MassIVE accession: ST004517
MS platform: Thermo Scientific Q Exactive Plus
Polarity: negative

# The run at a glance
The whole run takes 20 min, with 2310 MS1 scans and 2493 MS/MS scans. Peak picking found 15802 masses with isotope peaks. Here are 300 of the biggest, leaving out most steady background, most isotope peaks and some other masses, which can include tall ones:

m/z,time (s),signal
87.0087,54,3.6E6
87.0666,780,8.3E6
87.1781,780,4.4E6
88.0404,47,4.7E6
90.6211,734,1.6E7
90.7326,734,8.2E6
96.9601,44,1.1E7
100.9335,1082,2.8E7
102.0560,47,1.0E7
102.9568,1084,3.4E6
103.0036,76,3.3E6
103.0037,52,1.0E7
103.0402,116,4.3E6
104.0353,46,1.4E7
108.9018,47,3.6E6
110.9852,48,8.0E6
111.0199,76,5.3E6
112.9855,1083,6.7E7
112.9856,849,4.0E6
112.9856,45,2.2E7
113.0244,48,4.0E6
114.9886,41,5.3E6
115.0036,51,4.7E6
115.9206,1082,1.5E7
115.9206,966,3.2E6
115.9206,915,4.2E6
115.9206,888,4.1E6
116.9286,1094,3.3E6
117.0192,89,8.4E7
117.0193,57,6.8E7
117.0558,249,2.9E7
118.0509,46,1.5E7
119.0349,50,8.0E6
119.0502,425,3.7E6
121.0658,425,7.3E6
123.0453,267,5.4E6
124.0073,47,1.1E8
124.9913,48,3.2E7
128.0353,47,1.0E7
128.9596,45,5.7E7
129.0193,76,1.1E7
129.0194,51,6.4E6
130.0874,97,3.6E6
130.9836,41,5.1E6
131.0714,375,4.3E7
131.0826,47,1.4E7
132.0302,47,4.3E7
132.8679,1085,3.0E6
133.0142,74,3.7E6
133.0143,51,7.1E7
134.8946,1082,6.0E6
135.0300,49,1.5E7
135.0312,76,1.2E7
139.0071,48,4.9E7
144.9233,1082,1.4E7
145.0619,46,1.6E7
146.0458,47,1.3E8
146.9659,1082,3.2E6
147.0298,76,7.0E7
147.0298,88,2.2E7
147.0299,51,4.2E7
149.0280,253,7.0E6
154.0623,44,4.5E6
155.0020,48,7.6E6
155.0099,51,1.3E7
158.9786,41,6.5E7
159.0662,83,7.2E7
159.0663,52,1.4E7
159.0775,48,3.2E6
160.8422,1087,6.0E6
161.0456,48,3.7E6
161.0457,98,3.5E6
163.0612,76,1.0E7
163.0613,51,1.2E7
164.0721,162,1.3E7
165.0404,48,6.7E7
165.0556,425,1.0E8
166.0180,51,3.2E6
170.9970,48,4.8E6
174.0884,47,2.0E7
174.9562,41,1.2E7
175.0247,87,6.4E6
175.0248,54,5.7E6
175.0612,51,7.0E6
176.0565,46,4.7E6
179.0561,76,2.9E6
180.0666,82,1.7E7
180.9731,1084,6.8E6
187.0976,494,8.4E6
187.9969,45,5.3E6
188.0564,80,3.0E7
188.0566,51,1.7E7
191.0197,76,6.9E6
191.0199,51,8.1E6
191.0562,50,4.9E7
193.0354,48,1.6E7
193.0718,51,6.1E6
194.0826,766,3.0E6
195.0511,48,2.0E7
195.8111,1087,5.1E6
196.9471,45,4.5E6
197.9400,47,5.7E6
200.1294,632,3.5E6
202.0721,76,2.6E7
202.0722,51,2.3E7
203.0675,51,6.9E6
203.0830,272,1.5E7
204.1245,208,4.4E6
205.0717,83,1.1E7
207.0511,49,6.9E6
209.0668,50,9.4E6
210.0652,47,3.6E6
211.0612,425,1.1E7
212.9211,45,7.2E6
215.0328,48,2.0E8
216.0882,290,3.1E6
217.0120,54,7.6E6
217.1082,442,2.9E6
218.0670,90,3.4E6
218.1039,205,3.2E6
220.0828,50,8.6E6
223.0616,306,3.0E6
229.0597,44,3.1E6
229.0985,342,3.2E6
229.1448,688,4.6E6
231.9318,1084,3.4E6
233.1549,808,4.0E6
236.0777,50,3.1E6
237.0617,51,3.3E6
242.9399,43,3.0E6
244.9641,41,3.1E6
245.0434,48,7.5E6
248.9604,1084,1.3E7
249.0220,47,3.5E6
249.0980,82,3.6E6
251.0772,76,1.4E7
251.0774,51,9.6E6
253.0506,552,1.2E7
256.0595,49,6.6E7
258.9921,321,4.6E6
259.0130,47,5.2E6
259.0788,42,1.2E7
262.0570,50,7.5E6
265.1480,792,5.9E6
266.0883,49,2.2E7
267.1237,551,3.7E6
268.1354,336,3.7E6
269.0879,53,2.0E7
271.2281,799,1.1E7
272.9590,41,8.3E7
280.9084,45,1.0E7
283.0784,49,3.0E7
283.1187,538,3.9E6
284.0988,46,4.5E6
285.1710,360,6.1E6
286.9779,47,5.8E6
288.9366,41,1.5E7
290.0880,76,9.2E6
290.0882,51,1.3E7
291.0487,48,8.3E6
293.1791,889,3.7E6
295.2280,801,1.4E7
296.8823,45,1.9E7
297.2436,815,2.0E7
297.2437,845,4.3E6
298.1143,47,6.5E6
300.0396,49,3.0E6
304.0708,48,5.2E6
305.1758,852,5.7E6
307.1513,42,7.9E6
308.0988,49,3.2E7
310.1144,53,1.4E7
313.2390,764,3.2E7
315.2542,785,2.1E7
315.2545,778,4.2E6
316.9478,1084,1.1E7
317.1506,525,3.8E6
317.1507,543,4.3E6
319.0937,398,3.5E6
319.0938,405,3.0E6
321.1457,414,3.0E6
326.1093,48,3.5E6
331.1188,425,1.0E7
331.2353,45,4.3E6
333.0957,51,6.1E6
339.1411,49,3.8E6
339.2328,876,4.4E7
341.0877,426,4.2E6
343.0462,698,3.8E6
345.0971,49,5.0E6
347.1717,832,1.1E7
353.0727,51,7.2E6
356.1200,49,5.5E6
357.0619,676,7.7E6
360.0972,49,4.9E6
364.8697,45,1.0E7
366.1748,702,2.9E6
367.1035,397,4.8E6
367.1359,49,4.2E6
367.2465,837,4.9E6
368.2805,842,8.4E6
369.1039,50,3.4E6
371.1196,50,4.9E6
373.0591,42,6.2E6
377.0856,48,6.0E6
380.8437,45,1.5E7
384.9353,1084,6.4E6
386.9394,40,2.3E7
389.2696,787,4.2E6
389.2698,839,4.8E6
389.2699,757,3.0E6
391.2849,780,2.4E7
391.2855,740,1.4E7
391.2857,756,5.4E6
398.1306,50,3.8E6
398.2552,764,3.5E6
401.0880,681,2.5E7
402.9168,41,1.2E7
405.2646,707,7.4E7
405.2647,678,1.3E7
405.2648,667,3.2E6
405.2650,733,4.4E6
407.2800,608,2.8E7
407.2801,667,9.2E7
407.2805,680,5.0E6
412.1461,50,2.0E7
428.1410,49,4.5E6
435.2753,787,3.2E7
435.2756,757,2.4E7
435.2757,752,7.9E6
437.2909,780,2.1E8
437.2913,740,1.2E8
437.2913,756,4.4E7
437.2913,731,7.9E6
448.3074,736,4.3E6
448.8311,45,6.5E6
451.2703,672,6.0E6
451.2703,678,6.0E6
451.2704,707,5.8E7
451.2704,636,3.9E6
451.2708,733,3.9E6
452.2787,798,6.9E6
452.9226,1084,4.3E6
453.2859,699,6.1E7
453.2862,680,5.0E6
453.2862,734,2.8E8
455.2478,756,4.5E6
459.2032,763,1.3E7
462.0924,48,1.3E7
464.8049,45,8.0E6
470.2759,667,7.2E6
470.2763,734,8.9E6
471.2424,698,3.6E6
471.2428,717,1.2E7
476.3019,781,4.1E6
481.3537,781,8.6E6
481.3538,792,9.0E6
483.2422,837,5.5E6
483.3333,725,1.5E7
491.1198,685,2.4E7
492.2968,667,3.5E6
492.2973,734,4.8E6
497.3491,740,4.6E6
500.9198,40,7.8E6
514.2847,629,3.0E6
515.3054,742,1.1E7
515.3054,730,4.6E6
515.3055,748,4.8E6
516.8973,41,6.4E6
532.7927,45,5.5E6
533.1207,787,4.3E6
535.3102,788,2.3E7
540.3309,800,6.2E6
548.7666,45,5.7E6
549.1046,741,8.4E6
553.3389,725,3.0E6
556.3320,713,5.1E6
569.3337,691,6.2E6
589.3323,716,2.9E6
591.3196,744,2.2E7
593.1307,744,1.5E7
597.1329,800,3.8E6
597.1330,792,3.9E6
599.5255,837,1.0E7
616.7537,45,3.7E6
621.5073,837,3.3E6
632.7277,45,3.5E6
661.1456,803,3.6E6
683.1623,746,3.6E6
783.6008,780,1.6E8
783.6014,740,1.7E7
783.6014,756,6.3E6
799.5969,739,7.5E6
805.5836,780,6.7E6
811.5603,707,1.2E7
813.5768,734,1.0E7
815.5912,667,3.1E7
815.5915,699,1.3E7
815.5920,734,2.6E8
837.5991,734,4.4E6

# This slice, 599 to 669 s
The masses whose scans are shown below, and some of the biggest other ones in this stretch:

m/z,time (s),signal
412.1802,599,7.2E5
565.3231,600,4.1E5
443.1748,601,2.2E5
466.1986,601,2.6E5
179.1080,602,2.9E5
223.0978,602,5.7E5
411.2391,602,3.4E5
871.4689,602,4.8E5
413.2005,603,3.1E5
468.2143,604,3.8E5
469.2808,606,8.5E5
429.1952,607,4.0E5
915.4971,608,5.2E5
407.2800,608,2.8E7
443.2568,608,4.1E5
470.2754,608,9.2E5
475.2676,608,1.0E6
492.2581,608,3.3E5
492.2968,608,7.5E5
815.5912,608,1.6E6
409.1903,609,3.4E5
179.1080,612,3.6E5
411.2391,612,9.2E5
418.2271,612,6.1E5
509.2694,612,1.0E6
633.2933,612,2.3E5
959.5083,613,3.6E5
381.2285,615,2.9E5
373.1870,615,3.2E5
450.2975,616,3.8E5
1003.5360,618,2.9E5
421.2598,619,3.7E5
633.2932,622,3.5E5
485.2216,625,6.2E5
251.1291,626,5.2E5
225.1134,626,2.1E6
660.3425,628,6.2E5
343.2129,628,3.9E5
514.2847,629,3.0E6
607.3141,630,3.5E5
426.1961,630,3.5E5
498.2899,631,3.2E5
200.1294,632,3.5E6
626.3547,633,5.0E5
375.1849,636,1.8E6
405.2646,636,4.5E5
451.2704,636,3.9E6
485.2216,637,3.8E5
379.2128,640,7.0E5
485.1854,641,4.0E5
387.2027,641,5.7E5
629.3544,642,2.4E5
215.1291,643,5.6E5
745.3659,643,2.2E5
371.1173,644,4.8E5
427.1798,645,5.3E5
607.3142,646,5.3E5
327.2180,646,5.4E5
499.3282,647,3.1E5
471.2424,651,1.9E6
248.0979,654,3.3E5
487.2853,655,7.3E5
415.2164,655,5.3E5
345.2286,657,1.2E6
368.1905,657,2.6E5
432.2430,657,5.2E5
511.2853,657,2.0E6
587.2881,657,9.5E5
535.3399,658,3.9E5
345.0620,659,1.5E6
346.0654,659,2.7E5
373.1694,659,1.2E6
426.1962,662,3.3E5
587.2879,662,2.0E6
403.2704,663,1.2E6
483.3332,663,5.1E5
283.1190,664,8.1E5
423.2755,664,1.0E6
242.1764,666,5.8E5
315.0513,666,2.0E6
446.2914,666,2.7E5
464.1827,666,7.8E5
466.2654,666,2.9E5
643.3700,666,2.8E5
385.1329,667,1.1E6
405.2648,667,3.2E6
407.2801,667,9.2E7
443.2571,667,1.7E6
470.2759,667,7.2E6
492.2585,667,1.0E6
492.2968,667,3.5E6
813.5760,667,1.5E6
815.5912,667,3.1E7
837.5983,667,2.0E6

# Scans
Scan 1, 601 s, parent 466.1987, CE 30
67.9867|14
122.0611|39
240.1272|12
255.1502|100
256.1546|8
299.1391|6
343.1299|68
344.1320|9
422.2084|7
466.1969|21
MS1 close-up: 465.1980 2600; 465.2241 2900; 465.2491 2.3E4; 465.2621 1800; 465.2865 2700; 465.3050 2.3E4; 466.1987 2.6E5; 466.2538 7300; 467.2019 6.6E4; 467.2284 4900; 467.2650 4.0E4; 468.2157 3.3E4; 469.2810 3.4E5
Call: Formula candidates: C25H28N3O6- 0.70. Top candidate: [M-H]- of C25H29N3O6. If C25H28N3O6-: peaks explained: 422.2084 C24H28N3O4-, 343.1299 C18H19N2O5-, 299.1391 C17H19N2O3-, 255.1502 C16H19N2O-, 122.0611 C7H8NO-.

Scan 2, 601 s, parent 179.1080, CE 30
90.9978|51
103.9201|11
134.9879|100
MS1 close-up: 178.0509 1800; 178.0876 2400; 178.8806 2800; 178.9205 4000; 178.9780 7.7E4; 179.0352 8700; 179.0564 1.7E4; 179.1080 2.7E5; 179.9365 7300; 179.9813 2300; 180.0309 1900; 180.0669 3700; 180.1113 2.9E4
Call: Ion formula probably C11H15O2-. This ion alone may not settle the call. Much of the strong signal is not assigned to this ion.

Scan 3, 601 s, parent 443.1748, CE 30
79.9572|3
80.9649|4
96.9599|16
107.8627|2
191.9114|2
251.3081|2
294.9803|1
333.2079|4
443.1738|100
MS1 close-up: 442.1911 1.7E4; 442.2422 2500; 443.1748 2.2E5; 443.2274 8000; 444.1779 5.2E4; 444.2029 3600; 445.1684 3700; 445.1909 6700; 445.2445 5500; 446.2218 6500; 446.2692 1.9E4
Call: The ion is C21H31O8S-. Estimated probability 0.96. Likely class: Steroids and steroid derivatives.
Peak assignments:
- m/z 80.9649 HO3S-
- m/z 96.9599 HO4S-
- m/z 333.2079 C20H29O4-
- m/z 443.1738 C21H31O8S- (precursor)

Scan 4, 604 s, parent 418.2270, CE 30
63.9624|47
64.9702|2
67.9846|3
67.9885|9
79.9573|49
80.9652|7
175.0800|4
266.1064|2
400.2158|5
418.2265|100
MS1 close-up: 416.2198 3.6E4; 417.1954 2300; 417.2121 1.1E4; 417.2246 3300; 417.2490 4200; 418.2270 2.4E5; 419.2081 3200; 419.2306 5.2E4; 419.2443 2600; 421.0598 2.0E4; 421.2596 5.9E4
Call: Ion C20H36NO6S-, likely [M-H]- of C20H37NO6S; structure open. Estimated probability 0.84.
Peak assignments:
- m/z 80.9652 HO3S-
- m/z 175.0800 C8H15O2S-
- m/z 400.2158 C20H34NO5S- (H2O lost)
- m/z 418.2265 C20H36NO6S- (precursor)

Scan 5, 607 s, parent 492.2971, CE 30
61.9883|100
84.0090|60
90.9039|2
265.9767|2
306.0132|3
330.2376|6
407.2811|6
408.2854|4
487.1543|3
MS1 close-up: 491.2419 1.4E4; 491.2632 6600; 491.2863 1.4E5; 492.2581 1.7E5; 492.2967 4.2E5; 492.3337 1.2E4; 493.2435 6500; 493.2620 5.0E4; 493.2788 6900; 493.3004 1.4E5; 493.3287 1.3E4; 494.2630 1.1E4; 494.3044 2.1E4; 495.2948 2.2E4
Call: Ion formula probably C27H42NO7-. This scan alone may not settle the call. Estimated probability 0.82.
Peak assignments:
- m/z 84.0090 C3H2NO2-
- m/z 407.2811 C24H39O5- (C3H3NO2 lost)

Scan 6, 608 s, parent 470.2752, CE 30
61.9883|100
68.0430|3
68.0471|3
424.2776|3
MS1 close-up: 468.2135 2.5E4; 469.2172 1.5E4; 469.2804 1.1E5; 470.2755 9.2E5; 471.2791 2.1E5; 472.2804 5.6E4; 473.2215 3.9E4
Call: Ion formula probably C24H40NO8-. This scan alone may not settle the call. Estimated probability 0.72.

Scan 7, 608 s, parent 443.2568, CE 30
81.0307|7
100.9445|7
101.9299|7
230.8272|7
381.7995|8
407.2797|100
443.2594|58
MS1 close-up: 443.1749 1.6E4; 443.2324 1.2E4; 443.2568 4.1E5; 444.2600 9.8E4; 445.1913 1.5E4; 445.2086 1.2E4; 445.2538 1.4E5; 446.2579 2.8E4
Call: Tentatively cholic acid, CC(CCC(=O)O)C1CCC2C3C(O)CC4CC(O)CCC4(C)C3CC(O)C12C (C24H40O5, [M+Cl]-). Estimated probability 0.64. Likely class: Steroids and steroid derivatives.
Ranked candidates for C24H40O5 [M+Cl]-:
- cholic acid, CC(CCC(=O)O)C1CCC2C3C(O)CC4CC(O)CCC4(C)C3CC(O)C12C: 0.64
- Muricholic acid, CC(CCC(=O)O)C1CCC2C3C(O)C(O)C4CC(O)CCC4(C)C3CCC12C: 0.07
- 1,3,12-Trihydroxycholan-24-oic acid, CC(CCC(=O)O)C1CCC2C3CCC4CC(O)CC(O)C4(C)C3CC(O)C12C: 0.06
- something else: 0.23
Peak assignments:
- m/z 407.2797 C24H39O5- (HCl lost)
- m/z 443.2594 C24H40ClO5- (precursor)

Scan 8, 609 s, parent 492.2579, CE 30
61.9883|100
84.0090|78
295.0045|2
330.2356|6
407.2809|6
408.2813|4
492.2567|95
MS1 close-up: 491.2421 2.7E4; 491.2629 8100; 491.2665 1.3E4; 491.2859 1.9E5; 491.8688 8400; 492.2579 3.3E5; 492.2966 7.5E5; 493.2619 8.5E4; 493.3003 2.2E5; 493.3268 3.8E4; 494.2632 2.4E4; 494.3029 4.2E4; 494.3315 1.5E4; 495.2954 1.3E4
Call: Ion formula probably C24H39NNaO8-. This ion alone may not settle the call. Estimated probability 0.72. The spectrum may be mixed.
Peak assignments:
- m/z 84.0090 C3H2NO2-
- m/z 492.2567 C24H39NNaO8- (precursor)

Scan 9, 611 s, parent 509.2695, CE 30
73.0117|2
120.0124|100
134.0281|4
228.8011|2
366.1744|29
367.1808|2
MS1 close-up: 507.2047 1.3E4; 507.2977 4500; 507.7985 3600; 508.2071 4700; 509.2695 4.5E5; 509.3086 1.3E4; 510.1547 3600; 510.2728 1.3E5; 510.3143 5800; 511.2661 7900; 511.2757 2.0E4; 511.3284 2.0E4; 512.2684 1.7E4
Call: Formula candidates: C26H41N2O6S- 0.75. Top candidate: [M-H]- of C26H42N2O6S. If C26H41N2O6S-: peaks explained: 366.1744 C19H28NO4S-, 134.0281 C4H8NO2S-, 120.0124 C3H6NO2S-.

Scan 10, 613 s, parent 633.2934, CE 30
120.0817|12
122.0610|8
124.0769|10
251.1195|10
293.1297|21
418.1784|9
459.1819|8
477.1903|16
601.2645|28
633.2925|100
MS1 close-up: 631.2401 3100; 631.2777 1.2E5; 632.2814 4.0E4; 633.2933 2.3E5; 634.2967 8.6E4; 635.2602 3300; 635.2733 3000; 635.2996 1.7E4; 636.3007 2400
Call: Not annotated.

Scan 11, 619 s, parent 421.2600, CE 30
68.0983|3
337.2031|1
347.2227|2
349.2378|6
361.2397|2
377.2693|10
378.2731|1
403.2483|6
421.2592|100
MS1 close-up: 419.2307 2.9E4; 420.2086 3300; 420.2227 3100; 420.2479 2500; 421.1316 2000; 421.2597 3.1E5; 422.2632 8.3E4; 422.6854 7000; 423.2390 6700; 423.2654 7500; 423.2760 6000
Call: The ion is C24H37O6-. Estimated probability 1.00.
Peak assignments:
- m/z 337.2031 C19H29O5- (C5H8O lost)
- m/z 347.2227 C21H31O4- (C3H6O2 lost)
- m/z 349.2378 C21H33O4- (C3H4O2 lost)
- m/z 361.2397 C22H33O4- (C2H4O2 lost)
- m/z 377.2693 C23H37O4- (CO2 lost)
- m/z 403.2483 C24H35O5- (H2O lost)
- m/z 421.2592 C24H37O6- (precursor)

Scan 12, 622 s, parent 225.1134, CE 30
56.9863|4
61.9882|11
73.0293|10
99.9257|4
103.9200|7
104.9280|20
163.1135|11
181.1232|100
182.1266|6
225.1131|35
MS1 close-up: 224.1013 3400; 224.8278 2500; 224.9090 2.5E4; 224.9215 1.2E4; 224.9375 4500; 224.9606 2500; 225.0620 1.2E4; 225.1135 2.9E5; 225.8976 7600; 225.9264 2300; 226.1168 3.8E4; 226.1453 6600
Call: The ion is C12H17O4-. Estimated probability 1.00.
Peak assignments:
- m/z 73.0293 C3H5O2-
- m/z 163.1135 C11H15O- (CH2O3 lost)
- m/z 181.1232 C11H17O2- (CO2 lost)
- m/z 225.1131 C12H17O4- (precursor)

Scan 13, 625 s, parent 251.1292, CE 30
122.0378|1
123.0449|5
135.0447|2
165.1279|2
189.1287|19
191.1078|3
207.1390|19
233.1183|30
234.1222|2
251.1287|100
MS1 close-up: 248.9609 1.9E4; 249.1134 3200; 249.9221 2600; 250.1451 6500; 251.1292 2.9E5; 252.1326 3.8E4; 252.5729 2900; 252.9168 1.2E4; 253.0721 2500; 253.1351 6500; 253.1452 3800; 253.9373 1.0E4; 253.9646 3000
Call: Ion C14H19O4-, likely [M-H]- of C14H20O4; structure open. Estimated probability 0.99.
Ranked candidates for C14H20O4 [M-H]-:
- O=C(O)CCCCCCCc1cc(O)cc(O)c1 (in silico): 0.13
- something else: 0.87
Peak assignments:
- m/z 123.0449 C7H7O2-
- m/z 135.0447 C8H7O2-
- m/z 165.1279 C11H17O- (C3H2O3 lost)
- m/z 189.1287 C13H17O- (CH2O3 lost)
- m/z 191.1078 C12H15O2- (C2H4O2 lost)
- m/z 207.1390 C13H19O2- (CO2 lost)
- m/z 233.1183 C14H17O3- (H2O lost)
- m/z 251.1287 C14H19O4- (precursor)

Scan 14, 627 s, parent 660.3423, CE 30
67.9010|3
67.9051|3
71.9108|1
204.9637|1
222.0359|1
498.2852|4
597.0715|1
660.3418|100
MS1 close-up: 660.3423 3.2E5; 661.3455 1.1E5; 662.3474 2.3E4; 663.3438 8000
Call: Ion formula probably C32H54NO11S-.

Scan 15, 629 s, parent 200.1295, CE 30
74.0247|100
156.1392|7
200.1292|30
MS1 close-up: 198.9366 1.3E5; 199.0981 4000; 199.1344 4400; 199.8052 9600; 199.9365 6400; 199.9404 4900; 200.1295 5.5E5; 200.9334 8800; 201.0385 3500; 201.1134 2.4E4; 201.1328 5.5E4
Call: Ion C10H18NO3-, likely [M-H]- of C10H19NO3; structure open. Estimated probability 0.98. Likely class: Carboxylic acids and derivatives.
Ranked candidates for C10H19NO3 [M-H]-:
- Capryloylglycine, CCCCCCCC(=O)NCC(=O)O: 0.48
- something else: 0.52
Peak assignments:
- m/z 74.0247 C2H4NO2-
- m/z 156.1392 C9H18NO- (CO2 lost)
- m/z 200.1292 C10H18NO3- (precursor)

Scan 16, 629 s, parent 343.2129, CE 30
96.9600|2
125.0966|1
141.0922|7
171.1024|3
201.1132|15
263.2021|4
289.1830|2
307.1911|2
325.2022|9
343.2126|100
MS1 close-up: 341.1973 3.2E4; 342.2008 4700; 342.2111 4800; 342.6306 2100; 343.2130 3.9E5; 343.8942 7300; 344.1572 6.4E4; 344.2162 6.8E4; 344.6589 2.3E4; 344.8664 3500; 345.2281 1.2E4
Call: The ion is C18H31O6-. Estimated probability 1.00. Likely class: Fatty Acyls.
Peak assignments:
- m/z 125.0966 C8H13O-
- m/z 141.0922 C8H13O2-
- m/z 171.1024 C9H15O3-
- m/z 201.1132 C10H17O4-
- m/z 263.2021 C17H27O2- (CH4O4 lost)
- m/z 307.1911 C18H27O4- (2 H2O lost)
- m/z 325.2022 C18H29O5- (H2O lost)
- m/z 343.2126 C18H31O6- (precursor)

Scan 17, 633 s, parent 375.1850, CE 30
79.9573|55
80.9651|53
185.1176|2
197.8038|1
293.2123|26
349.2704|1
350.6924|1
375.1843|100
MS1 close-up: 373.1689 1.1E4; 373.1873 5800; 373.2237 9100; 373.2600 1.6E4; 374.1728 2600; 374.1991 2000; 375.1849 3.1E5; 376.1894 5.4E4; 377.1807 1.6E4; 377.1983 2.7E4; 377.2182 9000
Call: Formula candidates: C18H31O6S- 0.29.

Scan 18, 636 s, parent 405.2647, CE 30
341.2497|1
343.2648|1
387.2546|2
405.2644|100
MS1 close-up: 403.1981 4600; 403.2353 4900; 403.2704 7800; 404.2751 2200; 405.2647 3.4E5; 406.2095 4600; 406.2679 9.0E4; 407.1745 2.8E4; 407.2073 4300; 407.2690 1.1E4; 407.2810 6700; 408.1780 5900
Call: The ion is C24H37O5-. Estimated probability 1.00. Likely class: Steroids and steroid derivatives.
Peak assignments:
- m/z 341.2497 C23H33O2- (CH2O2 + H2O lost)
- m/z 343.2648 C23H35O2- (CH2O3 lost)
- m/z 387.2546 C24H35O4- (H2O lost)
- m/z 405.2644 C24H37O5- (precursor)

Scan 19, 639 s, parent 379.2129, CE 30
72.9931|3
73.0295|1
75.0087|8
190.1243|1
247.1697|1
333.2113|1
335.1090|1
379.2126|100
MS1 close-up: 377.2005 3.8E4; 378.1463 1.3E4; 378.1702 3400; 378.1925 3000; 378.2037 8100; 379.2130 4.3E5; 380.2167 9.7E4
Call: The ion is C21H31O6-. Estimated probability 0.99. Likely class: Steroids and steroid derivatives.
Ranked candidates for C21H32O6 [M-H]-:
- CC12CCC(O)CC1CCC1C2C(=O)CC2(C)C1CCC2(O)C(O)C(=O)O: 0.36
- something else: 0.64
Peak assignments:
- m/z 72.9931 C2HO3-
- m/z 73.0295 C3H5O2-
- m/z 75.0087 C2H3O3-
- m/z 247.1697 C16H23O2-
- m/z 379.2126 C21H31O6- (precursor)

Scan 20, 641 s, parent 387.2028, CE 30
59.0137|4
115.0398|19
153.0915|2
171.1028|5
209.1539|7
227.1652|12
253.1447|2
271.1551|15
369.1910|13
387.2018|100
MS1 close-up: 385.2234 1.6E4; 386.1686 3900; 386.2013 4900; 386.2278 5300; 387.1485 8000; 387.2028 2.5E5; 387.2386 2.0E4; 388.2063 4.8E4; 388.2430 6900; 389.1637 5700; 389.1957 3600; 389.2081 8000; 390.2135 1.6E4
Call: The ion is C19H31O8-. Estimated probability 1.00. Likely class: Fatty Acyls.
Peak assignments:
- m/z 59.0137 C2H3O2-
- m/z 115.0398 C5H7O3-
- m/z 153.0915 C9H13O2-
- m/z 171.1028 C9H15O3-
- m/z 209.1539 C13H21O2-
- m/z 227.1652 C13H23O3-
- m/z 253.1447 C14H21O4-
- m/z 271.1551 C14H23O5-
- m/z 369.1910 C19H29O7- (H2O lost)
- m/z 387.2018 C19H31O8- (precursor)

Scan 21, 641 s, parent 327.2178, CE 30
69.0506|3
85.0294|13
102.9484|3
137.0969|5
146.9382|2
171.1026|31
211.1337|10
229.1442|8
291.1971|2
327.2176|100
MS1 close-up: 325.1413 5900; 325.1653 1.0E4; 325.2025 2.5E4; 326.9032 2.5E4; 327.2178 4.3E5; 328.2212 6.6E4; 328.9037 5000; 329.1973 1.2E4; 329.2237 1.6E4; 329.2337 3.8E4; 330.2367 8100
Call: Tentatively the lipid FA 18:2;O3 (C18H32O5, [M-H]-). Estimated probability 0.69.
Peak assignments:
- m/z 85.0294 C4H5O2-
- m/z 137.0969 C9H13O-
- m/z 171.1026 C9H15O3-
- m/z 211.1337 C12H19O3-
- m/z 229.1442 C12H21O4- (C6H10O lost)
- m/z 291.1971 C18H27O3- (2 H2O lost)
- m/z 327.2176 C18H31O5- (precursor)

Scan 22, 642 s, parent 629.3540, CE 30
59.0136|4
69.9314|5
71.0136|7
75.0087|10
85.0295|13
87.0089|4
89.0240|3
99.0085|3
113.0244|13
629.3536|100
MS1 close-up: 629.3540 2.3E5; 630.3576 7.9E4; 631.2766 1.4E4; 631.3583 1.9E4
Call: Formula candidates: C32H53O12- 0.84. If C32H53O12-: fragments: 113.0244 C5H5O3-, 99.0085 C4H3O3-, 89.0240 C3H5O3-, 87.0089 C3H3O3-, 85.0295 C4H5O2-, 75.0087 C2H3O3-, 71.0136 C3H3O2-, 59.0136 C2H3O2-.

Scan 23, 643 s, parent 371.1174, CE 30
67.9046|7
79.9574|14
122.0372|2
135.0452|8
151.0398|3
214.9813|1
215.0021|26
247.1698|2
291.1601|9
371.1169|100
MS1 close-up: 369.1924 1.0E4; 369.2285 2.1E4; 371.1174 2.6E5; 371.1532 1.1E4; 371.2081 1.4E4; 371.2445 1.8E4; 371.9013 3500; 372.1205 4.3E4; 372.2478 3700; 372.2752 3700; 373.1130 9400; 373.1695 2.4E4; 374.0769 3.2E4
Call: The ion is C17H23O7S-. Estimated probability 0.98.
Peak assignments:
- m/z 135.0452 C8H7O2-
- m/z 151.0398 C8H7O3-
- m/z 215.0021 C8H7O5S-
- m/z 247.1698 C16H23O2-
- m/z 291.1601 C17H23O4- (SO3 lost)
- m/z 371.1169 C17H23O7S- (precursor)

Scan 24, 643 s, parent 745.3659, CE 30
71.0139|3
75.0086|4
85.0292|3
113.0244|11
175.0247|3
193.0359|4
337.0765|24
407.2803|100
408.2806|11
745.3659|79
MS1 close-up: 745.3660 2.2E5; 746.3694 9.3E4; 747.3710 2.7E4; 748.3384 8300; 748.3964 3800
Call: The ion is C36H57O16-. Estimated probability 0.98. Likely class: Steroids and steroid derivatives.
Peak assignments:
- m/z 75.0086 C2H3O3-
- m/z 113.0244 C5H5O3-
- m/z 337.0765 C12H17O11-
- m/z 407.2803 C24H39O5-
- m/z 408.2806 C31H36-•
- m/z 745.3659 C36H57O16- (precursor)

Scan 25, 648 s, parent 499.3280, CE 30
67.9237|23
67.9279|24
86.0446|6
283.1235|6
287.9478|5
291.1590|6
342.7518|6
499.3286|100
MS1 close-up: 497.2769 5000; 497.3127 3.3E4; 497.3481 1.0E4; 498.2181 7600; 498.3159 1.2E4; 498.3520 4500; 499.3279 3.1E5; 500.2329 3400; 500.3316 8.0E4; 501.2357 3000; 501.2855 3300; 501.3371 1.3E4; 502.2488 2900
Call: The ion is C27H47O8-. This scan alone may not settle the call.

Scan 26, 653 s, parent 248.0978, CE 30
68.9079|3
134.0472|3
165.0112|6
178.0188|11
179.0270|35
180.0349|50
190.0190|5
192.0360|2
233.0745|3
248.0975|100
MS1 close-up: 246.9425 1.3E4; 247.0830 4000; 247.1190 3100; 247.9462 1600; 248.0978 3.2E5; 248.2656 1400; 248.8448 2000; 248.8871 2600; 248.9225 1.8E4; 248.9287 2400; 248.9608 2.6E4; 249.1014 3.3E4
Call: Ion C11H14N5S-, likely [M-H]- of C11H15N5S; structure open. Estimated probability 0.97. Likely class: Imidazopyrimidines.
Ranked candidates for C11H15N5S [M-H]-:
- N-(3-methylbut-2-enyl)-2-methylsulfanyl-7H-purin-6-amine, CSc1nc(NCC=C(C)C)c2[nH]cnc2n1: 0.43
- N-(3-methylbut-2-enyl)-8-methylsulfanyl-7H-purin-6-amine, CSc1nc2ncnc(NCC=C(C)C)c2[nH]1: 0.09
- something else: 0.48
Peak assignments:
- m/z 134.0472 C5H4N5-
- m/z 165.0112 C5H3N5S-•
- m/z 178.0188 C6H4N5S- (C5H10 lost)
- m/z 179.0270 C6H5N5S-•
- m/z 180.0349 C6H6N5S- (C5H8 lost)
- m/z 190.0190 C7H4N5S- (C4H10 lost)
- m/z 248.0975 C11H14N5S- (precursor)

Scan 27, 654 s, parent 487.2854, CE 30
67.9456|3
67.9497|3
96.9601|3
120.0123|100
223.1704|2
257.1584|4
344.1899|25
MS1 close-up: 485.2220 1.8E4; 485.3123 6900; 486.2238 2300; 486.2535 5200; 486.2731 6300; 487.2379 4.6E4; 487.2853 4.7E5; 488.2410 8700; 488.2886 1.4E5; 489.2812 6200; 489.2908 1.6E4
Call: Formula candidates: C24H43N2O6S- 0.66. Top candidate: [M-H]- of C24H44N2O6S. If C24H43N2O6S-: peaks explained: 344.1899 C17H30NO4S-, 120.0123 C3H6NO2S-.

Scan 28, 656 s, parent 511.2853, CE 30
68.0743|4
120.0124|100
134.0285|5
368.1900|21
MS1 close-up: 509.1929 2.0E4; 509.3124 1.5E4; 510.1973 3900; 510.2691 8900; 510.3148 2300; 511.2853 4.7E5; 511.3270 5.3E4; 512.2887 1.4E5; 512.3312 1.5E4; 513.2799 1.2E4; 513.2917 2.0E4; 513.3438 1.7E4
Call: Ion C26H43N2O6S-; neutral C26H44N2O6S, RDBE 6; structure open.
Peak assignments:
- m/z 120.0124 C3H6NO2S-
- m/z 134.0285 C4H8NO2S-
- m/z 368.1900 C19H30NO4S-

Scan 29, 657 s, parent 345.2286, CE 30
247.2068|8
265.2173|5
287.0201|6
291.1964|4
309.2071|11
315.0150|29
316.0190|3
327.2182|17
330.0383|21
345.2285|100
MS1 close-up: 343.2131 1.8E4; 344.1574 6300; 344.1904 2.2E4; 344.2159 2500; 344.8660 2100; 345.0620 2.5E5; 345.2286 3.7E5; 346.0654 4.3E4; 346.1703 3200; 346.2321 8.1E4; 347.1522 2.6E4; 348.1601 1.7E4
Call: Ion formula probably C18H33O6-.

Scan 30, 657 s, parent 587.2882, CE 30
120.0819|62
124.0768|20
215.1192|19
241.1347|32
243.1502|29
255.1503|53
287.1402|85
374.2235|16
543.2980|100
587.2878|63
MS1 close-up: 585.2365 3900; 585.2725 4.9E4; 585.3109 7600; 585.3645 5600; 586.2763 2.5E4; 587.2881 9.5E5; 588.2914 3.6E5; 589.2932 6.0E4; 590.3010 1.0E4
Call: Ion C33H39N4O6-, likely [M-H]- of C33H40N4O6; structure open. Estimated probability 1.00. Likely class: Tetrapyrroles and derivatives.
Ranked candidates for C33H40N4O6 [M-H]-:
- CCC1=C(C)C(C=c2[nH]c(=Cc3[nH]c(CC4NC(=O)C(C)=C4CC)c(C)c3CCC(=O)O)c(CCC(=O)O)c2C)=NC1=O: 0.26
- C=CC1=C(C)C(=O)NC1Cc1[nH]c(Cc2[nH]c3c(c2C)C(=O)CC3=C2NC(C(=O)O)C(C)C2CCC(=O)O)c(CC)c1C: 0.07
- CCC1=C(C)C(=O)NC1=Cc1[nH]c(Cc2[nH]c(C=C3NC(=O)C(C)=C3CC)c(CCC(=O)O)c2C)c(C)c1CCC(=O)O: 0.04
- something else: 0.63
Peak assignments:
- m/z 120.0819 C8H10N-
- m/z 124.0768 C7H10NO-
- m/z 215.1192 C13H15N2O-
- m/z 241.1347 C15H17N2O-
- m/z 243.1502 C15H19N2O-
- m/z 255.1503 C16H19N2O-
- m/z 287.1402 C16H19N2O3-
- m/z 374.2235 C24H28N3O-
- m/z 543.2980 C32H39N4O4- (CO2 lost)
- m/z 587.2878 C33H39N4O6- (precursor)

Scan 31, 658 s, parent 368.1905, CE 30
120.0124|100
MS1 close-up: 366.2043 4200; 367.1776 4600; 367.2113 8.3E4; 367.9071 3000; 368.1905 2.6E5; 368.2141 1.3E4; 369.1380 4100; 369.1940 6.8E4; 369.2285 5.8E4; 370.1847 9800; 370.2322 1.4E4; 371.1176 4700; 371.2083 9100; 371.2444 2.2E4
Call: Appears at about the same time as scan 28, which has this ion among its fragments, so it may be a piece formed before the scan. Without that clue: Ion formula probably C19H30NO4S-. Estimated probability 0.68.
Peak assignments:
- m/z 120.0124 C3H6NO2S-

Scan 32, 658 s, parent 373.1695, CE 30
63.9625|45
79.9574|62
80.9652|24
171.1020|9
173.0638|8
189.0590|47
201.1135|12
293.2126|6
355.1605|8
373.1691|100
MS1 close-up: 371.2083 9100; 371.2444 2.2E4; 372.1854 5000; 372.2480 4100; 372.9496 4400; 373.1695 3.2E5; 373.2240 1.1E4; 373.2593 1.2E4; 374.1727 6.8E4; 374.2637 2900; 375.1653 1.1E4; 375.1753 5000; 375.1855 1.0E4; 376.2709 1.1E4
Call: Ion C18H29O6S-, likely [M-H]- of C18H30O6S; structure open. Estimated probability 0.98.
Peak assignments:
- m/z 80.9652 HO3S-
- m/z 171.1020 C9H15O3-
- m/z 173.0638 C8H13O2S-
- m/z 189.0590 C8H13O3S-
- m/z 201.1135 C10H17O4-
- m/z 293.2126 C18H29O3- (SO3 lost)
- m/z 373.1691 C18H29O6S- (precursor)

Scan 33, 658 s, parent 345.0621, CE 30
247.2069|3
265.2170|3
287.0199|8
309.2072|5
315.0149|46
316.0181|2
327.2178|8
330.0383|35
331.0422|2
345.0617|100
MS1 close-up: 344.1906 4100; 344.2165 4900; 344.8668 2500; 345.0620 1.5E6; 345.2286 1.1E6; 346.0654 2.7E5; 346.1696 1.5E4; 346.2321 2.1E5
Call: Tentatively Axillarin, COc1c(O)cc2oc(-c3ccc(O)c(O)c3)c(OC)c(=O)c2c1O or a related isomer (C17H14O8, [M-H]-). Estimated probability 0.65. Likely class: Flavonoids.
Peak assignments:
- m/z 330.0383 C16H10O8-•
- m/z 345.0617 C17H13O8- (precursor)

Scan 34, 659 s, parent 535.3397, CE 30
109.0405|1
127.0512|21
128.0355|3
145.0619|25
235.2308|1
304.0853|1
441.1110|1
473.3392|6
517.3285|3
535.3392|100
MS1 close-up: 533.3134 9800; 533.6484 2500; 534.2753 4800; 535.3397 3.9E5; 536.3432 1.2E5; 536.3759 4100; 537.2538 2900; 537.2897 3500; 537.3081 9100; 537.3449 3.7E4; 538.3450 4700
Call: C29H48N2O7, [M-H]-: Gln-CA or an isomer (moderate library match). C12(C)CCC(O)CC1CC(O)C1C2CC(O)C2(C)C(C(C)CCC(=O)NC(CCC(N)=O)C(=O)O)CCC12 The isomer Gln-aMCA (CC(CCC(=O)NC(CCC(N)=O)C(=O)O)C1CCC2C3C(O)C(O)C4CC(O)CCC4(C)C3CCC12C) fits about as well.
Peak assignments:
- m/z 109.0405 C5H5N2O-
- m/z 127.0512 C5H7N2O2-
- m/z 128.0355 C5H6NO3-
- m/z 145.0619 C5H9N2O3-
- m/z 473.3392 C28H45N2O4- (CH2O3 lost)
- m/z 517.3285 C29H45N2O6- (H2O lost)
- m/z 535.3392 C29H47N2O7- (precursor)

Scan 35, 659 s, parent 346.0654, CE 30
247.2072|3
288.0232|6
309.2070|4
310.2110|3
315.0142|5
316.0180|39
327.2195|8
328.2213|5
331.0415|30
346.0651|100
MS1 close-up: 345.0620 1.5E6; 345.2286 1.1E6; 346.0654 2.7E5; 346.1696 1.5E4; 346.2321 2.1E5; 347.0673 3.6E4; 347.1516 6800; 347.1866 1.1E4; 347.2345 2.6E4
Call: The ion is C17H13O8-. The selected precursor is its M+1 isotope peak.

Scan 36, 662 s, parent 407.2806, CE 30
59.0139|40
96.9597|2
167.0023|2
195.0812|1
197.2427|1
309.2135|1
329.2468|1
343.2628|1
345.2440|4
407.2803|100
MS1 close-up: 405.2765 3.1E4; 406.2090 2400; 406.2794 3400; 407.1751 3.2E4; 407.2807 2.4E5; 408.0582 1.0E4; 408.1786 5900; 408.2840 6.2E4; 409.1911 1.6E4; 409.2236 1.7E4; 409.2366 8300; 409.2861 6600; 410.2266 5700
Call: The ion is C24H39O5-. Estimated probability 1.00. Likely class: Steroids and steroid derivatives.
Peak assignments:
- m/z 59.0139 C2H3O2-
- m/z 345.2440 C22H33O3- (C2H6O2 lost)
- m/z 407.2803 C24H39O5- (precursor)

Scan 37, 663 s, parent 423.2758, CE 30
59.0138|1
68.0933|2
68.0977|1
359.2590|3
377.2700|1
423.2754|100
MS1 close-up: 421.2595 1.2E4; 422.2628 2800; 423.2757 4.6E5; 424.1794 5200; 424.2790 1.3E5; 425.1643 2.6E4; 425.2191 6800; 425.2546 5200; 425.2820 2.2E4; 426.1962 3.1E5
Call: The ion is C24H39O6-. Estimated probability 0.98.
Peak assignments:
- m/z 59.0138 C2H3O2-
- m/z 359.2590 C23H35O3- (CH2O2 + H2O lost)
- m/z 377.2700 C23H37O4- (CH2O2 lost)
- m/z 423.2754 C24H39O6- (precursor)

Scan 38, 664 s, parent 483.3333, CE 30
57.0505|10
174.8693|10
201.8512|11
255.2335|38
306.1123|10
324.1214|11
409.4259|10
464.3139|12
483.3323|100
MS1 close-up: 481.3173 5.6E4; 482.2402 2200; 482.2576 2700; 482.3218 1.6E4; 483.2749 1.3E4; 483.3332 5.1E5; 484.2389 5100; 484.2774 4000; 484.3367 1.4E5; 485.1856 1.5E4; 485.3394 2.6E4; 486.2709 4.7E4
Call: Ion formula probably C27H47O7-.

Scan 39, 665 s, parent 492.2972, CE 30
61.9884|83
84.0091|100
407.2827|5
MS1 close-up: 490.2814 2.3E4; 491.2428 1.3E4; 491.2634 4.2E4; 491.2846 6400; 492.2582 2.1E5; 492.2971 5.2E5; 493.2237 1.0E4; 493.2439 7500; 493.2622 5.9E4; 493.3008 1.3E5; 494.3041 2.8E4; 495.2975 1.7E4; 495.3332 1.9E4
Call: Formula candidates: C27H42NO7- 0.86.

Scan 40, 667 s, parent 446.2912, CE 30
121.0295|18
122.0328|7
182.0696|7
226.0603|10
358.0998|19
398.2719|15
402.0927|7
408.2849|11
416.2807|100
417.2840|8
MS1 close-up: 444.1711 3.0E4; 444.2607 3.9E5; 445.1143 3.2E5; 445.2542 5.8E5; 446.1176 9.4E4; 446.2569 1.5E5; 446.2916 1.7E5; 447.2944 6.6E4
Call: Ion formula probably C26H40NO5-. Estimated probability 0.58. The spectrum may be mixed.
Peak assignments:
- m/z 121.0295 C7H5O2-
- m/z 416.2807 C25H38NO4- (CH2O lost)

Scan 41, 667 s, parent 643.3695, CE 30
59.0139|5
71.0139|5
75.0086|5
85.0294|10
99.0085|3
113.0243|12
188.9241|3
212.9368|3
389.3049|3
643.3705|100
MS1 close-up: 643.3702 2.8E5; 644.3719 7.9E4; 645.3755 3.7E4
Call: Not annotated.

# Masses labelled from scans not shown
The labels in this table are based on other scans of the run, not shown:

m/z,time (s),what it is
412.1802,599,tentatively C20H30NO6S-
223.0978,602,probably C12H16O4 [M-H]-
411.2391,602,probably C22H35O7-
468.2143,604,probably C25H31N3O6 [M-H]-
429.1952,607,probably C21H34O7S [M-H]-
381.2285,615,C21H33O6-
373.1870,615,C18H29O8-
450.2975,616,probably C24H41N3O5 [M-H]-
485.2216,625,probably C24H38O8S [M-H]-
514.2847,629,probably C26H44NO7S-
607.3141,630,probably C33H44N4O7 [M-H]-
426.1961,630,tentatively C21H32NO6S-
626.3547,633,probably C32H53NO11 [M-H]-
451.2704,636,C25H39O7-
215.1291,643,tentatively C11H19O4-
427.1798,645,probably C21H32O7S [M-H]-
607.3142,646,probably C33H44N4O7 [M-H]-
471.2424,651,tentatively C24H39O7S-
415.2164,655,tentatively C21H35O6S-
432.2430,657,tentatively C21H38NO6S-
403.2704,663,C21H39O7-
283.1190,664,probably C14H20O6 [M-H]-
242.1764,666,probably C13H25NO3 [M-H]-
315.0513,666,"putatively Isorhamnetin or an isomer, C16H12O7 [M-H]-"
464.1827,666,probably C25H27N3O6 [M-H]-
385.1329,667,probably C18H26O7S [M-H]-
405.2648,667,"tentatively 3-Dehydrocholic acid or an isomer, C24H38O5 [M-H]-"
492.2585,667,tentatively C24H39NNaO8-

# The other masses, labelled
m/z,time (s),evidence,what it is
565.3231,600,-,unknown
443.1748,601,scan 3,C21H31O8S-
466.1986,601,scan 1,unknown
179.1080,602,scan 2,tentatively C11H15O2- (the spectrum may be mixed)
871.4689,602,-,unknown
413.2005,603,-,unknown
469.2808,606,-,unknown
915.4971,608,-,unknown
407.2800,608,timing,probably [M-H]- of the molecule that gives 443.2568 (tentatively cholic acid)
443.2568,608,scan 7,"tentatively cholic acid, C24H40O5 [M+Cl]-"
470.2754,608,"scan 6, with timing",probably [M+NO3]- of the molecule that gives 443.2568 (tentatively cholic acid)
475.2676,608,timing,probably [M-H+HCOONa]- of the molecule that gives 443.2568 (tentatively cholic acid)
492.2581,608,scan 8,tentatively C24H39NNaO8- (the spectrum may be mixed)
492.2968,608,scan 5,tentatively C27H42NO7-
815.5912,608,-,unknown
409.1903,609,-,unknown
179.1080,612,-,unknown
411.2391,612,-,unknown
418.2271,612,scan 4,probably C20H37NO6S [M-H]-
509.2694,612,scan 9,unknown
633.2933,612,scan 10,unknown
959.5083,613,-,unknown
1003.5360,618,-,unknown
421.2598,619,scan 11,C24H37O6-
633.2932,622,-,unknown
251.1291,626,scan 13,probably C14H20O4 [M-H]-
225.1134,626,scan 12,C12H17O4-
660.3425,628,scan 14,tentatively C32H54NO11S-
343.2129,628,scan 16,C18H31O6-
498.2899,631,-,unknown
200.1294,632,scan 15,probably C10H19NO3 [M-H]-
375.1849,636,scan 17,unknown
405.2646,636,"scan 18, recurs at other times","C24H37O5- (perhaps background, or a peak's tail)"
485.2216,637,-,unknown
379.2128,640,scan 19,C21H31O6-
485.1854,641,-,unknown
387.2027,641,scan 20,C19H31O8-
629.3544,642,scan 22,unknown
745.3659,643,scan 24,C36H57O16-
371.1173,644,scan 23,C17H23O7S-
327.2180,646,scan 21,"tentatively FA 18:2;O3, C18H32O5 [M-H]-"
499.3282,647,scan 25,probably C27H47O8-
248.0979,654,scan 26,probably C11H15N5S [M-H]-
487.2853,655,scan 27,unknown
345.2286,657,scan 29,tentatively C18H33O6-
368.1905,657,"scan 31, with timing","C19H30NO4S-, probably an in-source fragment of the molecule that gives 511.2853 (C26H43N2O6S-)"
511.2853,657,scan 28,C26H43N2O6S-
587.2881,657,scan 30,probably C33H40N4O6 [M-H]-
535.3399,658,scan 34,"tentatively Gln-CA or an isomer, C29H48N2O7 [M-H]-"
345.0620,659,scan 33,"tentatively Axillarin or an isomer, C17H14O8 [M-H]-"
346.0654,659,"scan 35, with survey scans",probably an isotope peak of 345.0620
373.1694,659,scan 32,probably C18H30O6S [M-H]-
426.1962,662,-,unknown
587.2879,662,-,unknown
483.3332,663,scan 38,tentatively C27H47O7-
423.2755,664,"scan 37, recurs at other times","C24H39O6- (perhaps background, or a peak's tail)"
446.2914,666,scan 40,tentatively C26H40NO5- (the spectrum may be mixed)
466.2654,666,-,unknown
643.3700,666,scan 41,unknown
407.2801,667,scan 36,"C24H39O5-, which with 443.2571 and 470.2759 fits [M-H]- of C24H40O5"
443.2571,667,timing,probably [M+Cl]- of the molecule that gives 407.2801 (C24H40O5)
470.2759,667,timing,probably [M+NO3]- of the molecule that gives 407.2801 (C24H40O5)
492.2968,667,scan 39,unknown
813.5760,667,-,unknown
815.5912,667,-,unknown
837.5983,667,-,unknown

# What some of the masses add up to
- At 608 s, 4 masses probably come from one molecule, tentatively cholic acid (C24H40O5): 443.2568 [M+Cl]-, 407.2800 [M-H]-, 470.2754 [M+NO3]- and 475.2676 [M-H+HCOONa]-.
- At 667 s, 3 masses probably come from one molecule, C24H40O5: 407.2801 [M-H]-, 443.2571 [M+Cl]- and 470.2759 [M+NO3]-.